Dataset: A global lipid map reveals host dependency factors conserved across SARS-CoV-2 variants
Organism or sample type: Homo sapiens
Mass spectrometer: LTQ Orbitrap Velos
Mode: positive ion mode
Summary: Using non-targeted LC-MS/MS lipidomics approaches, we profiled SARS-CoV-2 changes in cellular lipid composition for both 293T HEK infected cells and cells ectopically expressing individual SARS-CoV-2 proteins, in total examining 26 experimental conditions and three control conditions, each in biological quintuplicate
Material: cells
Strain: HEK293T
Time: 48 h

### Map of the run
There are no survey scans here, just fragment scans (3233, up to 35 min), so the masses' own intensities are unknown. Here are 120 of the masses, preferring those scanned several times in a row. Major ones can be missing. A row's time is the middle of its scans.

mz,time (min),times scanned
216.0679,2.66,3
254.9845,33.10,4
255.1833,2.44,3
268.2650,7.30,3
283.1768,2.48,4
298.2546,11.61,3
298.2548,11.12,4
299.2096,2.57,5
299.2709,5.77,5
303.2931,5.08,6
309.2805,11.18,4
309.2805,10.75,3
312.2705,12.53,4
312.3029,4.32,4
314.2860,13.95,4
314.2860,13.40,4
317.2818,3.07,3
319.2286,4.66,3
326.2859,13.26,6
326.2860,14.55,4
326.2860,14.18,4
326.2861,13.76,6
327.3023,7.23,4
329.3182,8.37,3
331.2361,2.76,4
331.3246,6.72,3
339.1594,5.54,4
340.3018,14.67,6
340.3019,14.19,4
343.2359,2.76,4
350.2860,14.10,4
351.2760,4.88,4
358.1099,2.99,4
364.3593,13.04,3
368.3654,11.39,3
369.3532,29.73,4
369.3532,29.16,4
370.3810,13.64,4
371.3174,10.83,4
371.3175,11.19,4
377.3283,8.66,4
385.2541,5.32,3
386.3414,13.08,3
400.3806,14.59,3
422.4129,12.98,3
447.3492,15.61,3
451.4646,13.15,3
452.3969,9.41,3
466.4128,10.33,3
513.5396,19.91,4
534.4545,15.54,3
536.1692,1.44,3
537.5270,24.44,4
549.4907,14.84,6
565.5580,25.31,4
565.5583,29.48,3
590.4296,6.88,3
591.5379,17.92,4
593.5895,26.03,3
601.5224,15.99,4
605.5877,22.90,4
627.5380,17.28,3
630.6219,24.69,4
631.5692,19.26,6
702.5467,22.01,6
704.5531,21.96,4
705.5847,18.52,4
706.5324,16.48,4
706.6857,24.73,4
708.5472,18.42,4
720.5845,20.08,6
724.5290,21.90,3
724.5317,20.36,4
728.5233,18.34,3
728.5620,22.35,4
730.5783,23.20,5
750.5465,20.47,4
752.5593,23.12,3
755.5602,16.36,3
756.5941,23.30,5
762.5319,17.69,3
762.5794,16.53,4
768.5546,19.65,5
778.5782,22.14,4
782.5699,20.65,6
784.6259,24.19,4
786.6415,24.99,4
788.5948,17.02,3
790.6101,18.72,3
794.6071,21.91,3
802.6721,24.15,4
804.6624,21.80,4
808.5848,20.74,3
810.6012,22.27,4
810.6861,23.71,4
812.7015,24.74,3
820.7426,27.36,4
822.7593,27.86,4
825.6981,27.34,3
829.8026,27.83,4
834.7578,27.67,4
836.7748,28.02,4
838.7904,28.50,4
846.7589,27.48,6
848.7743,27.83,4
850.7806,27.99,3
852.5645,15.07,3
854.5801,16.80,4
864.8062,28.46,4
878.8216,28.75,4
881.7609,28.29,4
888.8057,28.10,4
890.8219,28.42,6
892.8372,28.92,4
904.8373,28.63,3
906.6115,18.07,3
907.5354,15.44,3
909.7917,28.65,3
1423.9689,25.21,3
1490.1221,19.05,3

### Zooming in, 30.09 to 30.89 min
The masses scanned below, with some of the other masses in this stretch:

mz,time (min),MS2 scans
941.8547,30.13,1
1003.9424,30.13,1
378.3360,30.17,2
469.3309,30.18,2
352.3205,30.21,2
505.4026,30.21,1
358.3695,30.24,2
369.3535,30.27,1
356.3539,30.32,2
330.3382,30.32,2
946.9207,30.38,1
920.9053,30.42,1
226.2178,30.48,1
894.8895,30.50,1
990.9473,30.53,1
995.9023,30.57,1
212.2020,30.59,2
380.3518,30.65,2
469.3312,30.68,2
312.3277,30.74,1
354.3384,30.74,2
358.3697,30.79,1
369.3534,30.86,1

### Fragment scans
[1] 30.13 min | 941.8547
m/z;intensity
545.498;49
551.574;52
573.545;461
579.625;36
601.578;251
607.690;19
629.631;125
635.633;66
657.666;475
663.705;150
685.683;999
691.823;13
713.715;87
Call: Ion formula C59H114NaO6+; adduct and structure open. A better scan would help confirm this.

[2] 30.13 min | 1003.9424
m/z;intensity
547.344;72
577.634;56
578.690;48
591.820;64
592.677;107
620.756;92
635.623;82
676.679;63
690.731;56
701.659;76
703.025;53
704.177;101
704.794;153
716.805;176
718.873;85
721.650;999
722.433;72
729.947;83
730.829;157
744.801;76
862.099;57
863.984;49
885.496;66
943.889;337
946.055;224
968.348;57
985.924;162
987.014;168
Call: Best ion formula, uncertain: C63H123N2O6+. This ion alone may not settle the call.
Annotated peaks:
943.889: C60H115N2O5+ loss of C3H8O
744.801: C51H102NO+
721.650: C44H85N2O5+
716.805: C50H102N+
701.659: C45H85N2O3+
592.677: C41H86N+

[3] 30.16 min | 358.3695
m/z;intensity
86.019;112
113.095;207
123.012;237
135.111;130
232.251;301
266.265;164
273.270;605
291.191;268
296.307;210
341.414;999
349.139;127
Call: Best ion formula, uncertain: C22H48NO2+.

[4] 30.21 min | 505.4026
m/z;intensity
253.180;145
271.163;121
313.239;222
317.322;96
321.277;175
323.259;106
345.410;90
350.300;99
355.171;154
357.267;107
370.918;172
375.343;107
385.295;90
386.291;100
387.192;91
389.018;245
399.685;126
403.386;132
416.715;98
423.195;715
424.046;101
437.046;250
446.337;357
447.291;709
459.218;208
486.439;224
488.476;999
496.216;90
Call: Best ion formula, uncertain: C30H53N2O4+. A better scan would help confirm this. Some main peaks are unassigned, so the spectrum may be mixed.

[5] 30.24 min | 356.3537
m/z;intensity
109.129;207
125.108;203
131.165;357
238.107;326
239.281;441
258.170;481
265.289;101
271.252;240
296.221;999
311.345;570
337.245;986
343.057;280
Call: Best ion formula, uncertain: C22H46NO2+.

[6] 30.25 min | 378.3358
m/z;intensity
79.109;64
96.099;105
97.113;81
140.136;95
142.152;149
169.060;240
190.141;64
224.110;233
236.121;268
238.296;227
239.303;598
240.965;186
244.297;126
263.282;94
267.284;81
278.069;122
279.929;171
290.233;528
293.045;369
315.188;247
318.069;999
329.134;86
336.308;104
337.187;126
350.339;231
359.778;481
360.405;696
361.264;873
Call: Best ion formula, uncertain: C22H45NNaO2+. This ion alone may not settle the call. Some main peaks are unassigned, so the spectrum may be mixed.

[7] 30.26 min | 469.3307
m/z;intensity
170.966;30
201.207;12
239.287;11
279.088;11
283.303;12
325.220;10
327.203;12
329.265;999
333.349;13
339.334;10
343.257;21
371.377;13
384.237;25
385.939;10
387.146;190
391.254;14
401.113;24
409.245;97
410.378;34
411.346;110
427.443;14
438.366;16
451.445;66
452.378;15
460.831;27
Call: Best ion formula, uncertain: C28H46NaO4+. A better scan would help confirm this.

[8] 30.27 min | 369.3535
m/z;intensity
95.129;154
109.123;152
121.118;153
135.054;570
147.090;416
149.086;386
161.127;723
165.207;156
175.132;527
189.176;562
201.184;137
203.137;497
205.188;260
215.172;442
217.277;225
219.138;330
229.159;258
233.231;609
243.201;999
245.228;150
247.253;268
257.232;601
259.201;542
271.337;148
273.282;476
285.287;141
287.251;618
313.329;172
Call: Ion formula C27H45+; adduct and structure open. A better scan would help confirm this. Some main peaks are unassigned, so the spectrum may be mixed.

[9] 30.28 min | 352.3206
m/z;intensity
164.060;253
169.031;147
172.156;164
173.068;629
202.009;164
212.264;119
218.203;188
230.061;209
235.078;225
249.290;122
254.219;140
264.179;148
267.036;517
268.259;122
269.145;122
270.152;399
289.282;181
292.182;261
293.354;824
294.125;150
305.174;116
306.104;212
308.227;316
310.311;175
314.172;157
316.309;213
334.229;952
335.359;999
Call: Best ion formula, uncertain: C20H43NNaO2+. This ion alone may not settle the call. Some main peaks are unassigned, so the spectrum may be mixed.

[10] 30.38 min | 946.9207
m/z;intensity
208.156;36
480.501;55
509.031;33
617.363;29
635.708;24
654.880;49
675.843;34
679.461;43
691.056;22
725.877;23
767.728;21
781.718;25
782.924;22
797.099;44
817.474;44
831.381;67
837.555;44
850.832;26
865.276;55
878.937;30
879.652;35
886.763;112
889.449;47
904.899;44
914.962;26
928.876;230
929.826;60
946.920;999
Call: Best ion formula, uncertain: C61H120NO5+. A better scan would help confirm this.

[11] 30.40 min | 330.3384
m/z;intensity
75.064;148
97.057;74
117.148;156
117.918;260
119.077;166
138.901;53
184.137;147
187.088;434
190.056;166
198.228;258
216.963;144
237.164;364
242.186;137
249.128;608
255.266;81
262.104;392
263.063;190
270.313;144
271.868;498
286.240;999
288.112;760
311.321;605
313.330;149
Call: Best ion formula, uncertain: C20H44NO2+. Some main peaks are unassigned, so the spectrum may be mixed.

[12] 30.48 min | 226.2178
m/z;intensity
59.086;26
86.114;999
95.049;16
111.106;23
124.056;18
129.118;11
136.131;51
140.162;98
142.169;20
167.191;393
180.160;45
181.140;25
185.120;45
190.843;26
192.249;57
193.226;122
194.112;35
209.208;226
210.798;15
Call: Best ion formula, uncertain: C14H28NO+. A better scan would help confirm this. Some main peaks are unassigned, so the spectrum may be mixed.

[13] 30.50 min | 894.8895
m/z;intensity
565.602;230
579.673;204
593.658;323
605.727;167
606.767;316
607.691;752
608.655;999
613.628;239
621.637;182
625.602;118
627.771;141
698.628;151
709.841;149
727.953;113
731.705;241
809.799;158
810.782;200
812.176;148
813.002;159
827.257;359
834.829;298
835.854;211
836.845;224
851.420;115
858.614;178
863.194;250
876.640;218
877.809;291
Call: Best ion formula, uncertain: C57H116NO5+. A better scan would help confirm this.

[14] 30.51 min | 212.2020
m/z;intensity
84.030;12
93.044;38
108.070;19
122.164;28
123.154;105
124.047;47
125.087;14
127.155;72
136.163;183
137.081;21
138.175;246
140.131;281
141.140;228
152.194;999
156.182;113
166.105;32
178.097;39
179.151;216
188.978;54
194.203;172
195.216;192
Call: Best ion formula, uncertain: C13H26NO+. Some main peaks are unassigned, so the spectrum may be mixed.

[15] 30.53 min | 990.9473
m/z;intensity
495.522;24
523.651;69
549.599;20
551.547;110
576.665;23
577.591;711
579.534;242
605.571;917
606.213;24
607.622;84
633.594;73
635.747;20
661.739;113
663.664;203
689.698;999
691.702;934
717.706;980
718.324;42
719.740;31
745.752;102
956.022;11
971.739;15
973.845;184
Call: Best ion formula, uncertain: C63H124NO6+.

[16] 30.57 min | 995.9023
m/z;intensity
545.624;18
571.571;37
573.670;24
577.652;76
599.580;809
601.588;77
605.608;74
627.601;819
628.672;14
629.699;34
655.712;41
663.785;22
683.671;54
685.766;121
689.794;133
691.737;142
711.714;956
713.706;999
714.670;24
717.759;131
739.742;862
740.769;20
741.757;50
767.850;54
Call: Best ion formula, uncertain: C65H119O6+. A better scan would help confirm this.

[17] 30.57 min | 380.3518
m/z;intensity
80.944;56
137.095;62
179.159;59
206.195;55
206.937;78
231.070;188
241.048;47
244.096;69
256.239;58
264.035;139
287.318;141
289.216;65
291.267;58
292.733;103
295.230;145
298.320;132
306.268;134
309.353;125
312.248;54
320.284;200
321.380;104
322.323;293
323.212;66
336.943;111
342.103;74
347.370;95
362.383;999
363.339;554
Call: Ion formula C22H47NNaO2+; adduct and structure open. This ion alone may not settle the call. Some main peaks are unassigned, so the spectrum may be mixed.

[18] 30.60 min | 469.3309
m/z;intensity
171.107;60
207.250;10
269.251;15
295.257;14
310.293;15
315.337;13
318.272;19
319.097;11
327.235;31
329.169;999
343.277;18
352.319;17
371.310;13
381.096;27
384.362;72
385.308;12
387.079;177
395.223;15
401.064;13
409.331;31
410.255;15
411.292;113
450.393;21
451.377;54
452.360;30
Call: Best ion formula, uncertain: C28H46NaO4+.

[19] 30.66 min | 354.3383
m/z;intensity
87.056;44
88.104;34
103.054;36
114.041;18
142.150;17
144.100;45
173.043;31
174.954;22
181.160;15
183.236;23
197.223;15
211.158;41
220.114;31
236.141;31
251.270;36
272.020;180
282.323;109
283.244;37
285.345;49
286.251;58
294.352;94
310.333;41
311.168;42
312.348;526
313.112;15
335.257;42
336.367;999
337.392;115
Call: Best ion formula, uncertain: C22H44NO2+. Some main peaks are unassigned, so the spectrum may be mixed.

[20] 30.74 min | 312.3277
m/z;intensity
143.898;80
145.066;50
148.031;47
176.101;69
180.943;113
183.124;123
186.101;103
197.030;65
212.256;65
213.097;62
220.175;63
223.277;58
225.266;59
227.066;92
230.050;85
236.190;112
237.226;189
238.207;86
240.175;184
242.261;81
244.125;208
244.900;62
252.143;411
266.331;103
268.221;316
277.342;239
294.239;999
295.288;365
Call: Best ion formula, uncertain: C20H42NO+. Some main peaks are unassigned, so the spectrum may be mixed.

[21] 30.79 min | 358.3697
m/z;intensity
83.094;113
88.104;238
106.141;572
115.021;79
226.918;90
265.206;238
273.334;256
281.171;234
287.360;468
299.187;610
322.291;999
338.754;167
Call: Best ion formula, uncertain: C22H48NO2+. Some main peaks are unassigned, so the spectrum may be mixed.

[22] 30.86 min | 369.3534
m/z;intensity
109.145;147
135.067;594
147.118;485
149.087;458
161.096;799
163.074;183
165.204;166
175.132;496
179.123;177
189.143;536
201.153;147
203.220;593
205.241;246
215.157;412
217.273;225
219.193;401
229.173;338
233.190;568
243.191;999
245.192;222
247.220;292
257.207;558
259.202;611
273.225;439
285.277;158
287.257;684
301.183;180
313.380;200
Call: Ion formula C27H45+; adduct and structure open. A better scan would help confirm this. Some main peaks are unassigned, so the spectrum may be mixed.

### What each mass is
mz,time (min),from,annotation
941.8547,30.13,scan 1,probably C59H114NaO6+
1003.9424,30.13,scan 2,tentatively C63H123N2O6+
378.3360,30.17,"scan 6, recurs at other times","tentatively C22H45NNaO2+ (the spectrum may be mixed) (perhaps background, or a peak's tail)"
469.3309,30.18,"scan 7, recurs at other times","tentatively C28H46NaO4+ (perhaps background, or a peak's tail)"
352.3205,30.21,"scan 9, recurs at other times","tentatively C20H43NNaO2+ (the spectrum may be mixed) (perhaps background, or a peak's tail)"
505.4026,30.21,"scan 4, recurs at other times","tentatively C30H53N2O4+ (the spectrum may be mixed) (perhaps background, or a peak's tail)"
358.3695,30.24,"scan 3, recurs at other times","tentatively C22H48NO2+ (perhaps background, or a peak's tail)"
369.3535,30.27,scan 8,probably C27H45+ (the spectrum may be mixed)
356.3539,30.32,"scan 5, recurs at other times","tentatively C22H46NO2+ (perhaps background, or a peak's tail)"
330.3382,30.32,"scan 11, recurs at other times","tentatively C20H44NO2+ (the spectrum may be mixed) (perhaps background, or a peak's tail)"
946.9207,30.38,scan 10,tentatively C61H120NO5+
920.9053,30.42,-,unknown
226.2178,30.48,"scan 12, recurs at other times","tentatively C14H28NO+ (the spectrum may be mixed) (perhaps background, or a peak's tail)"
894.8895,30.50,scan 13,tentatively C57H116NO5+
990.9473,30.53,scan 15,tentatively C63H124NO6+
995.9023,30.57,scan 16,tentatively C65H119O6+
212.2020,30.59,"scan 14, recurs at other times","tentatively C13H26NO+ (the spectrum may be mixed) (perhaps background, or a peak's tail)"
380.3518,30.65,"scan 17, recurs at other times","probably C22H47NNaO2+ (the spectrum may be mixed) (perhaps background, or a peak's tail)"
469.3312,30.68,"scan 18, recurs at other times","tentatively C28H46NaO4+ (perhaps background, or a peak's tail)"
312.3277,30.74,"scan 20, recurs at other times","tentatively C20H42NO+ (the spectrum may be mixed) (perhaps background, or a peak's tail)"
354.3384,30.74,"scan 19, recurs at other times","tentatively C22H44NO2+ (the spectrum may be mixed) (perhaps background, or a peak's tail)"
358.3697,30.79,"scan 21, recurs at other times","tentatively C22H48NO2+ (the spectrum may be mixed) (perhaps background, or a peak's tail)"
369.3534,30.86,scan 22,probably C27H45+ (the spectrum may be mixed)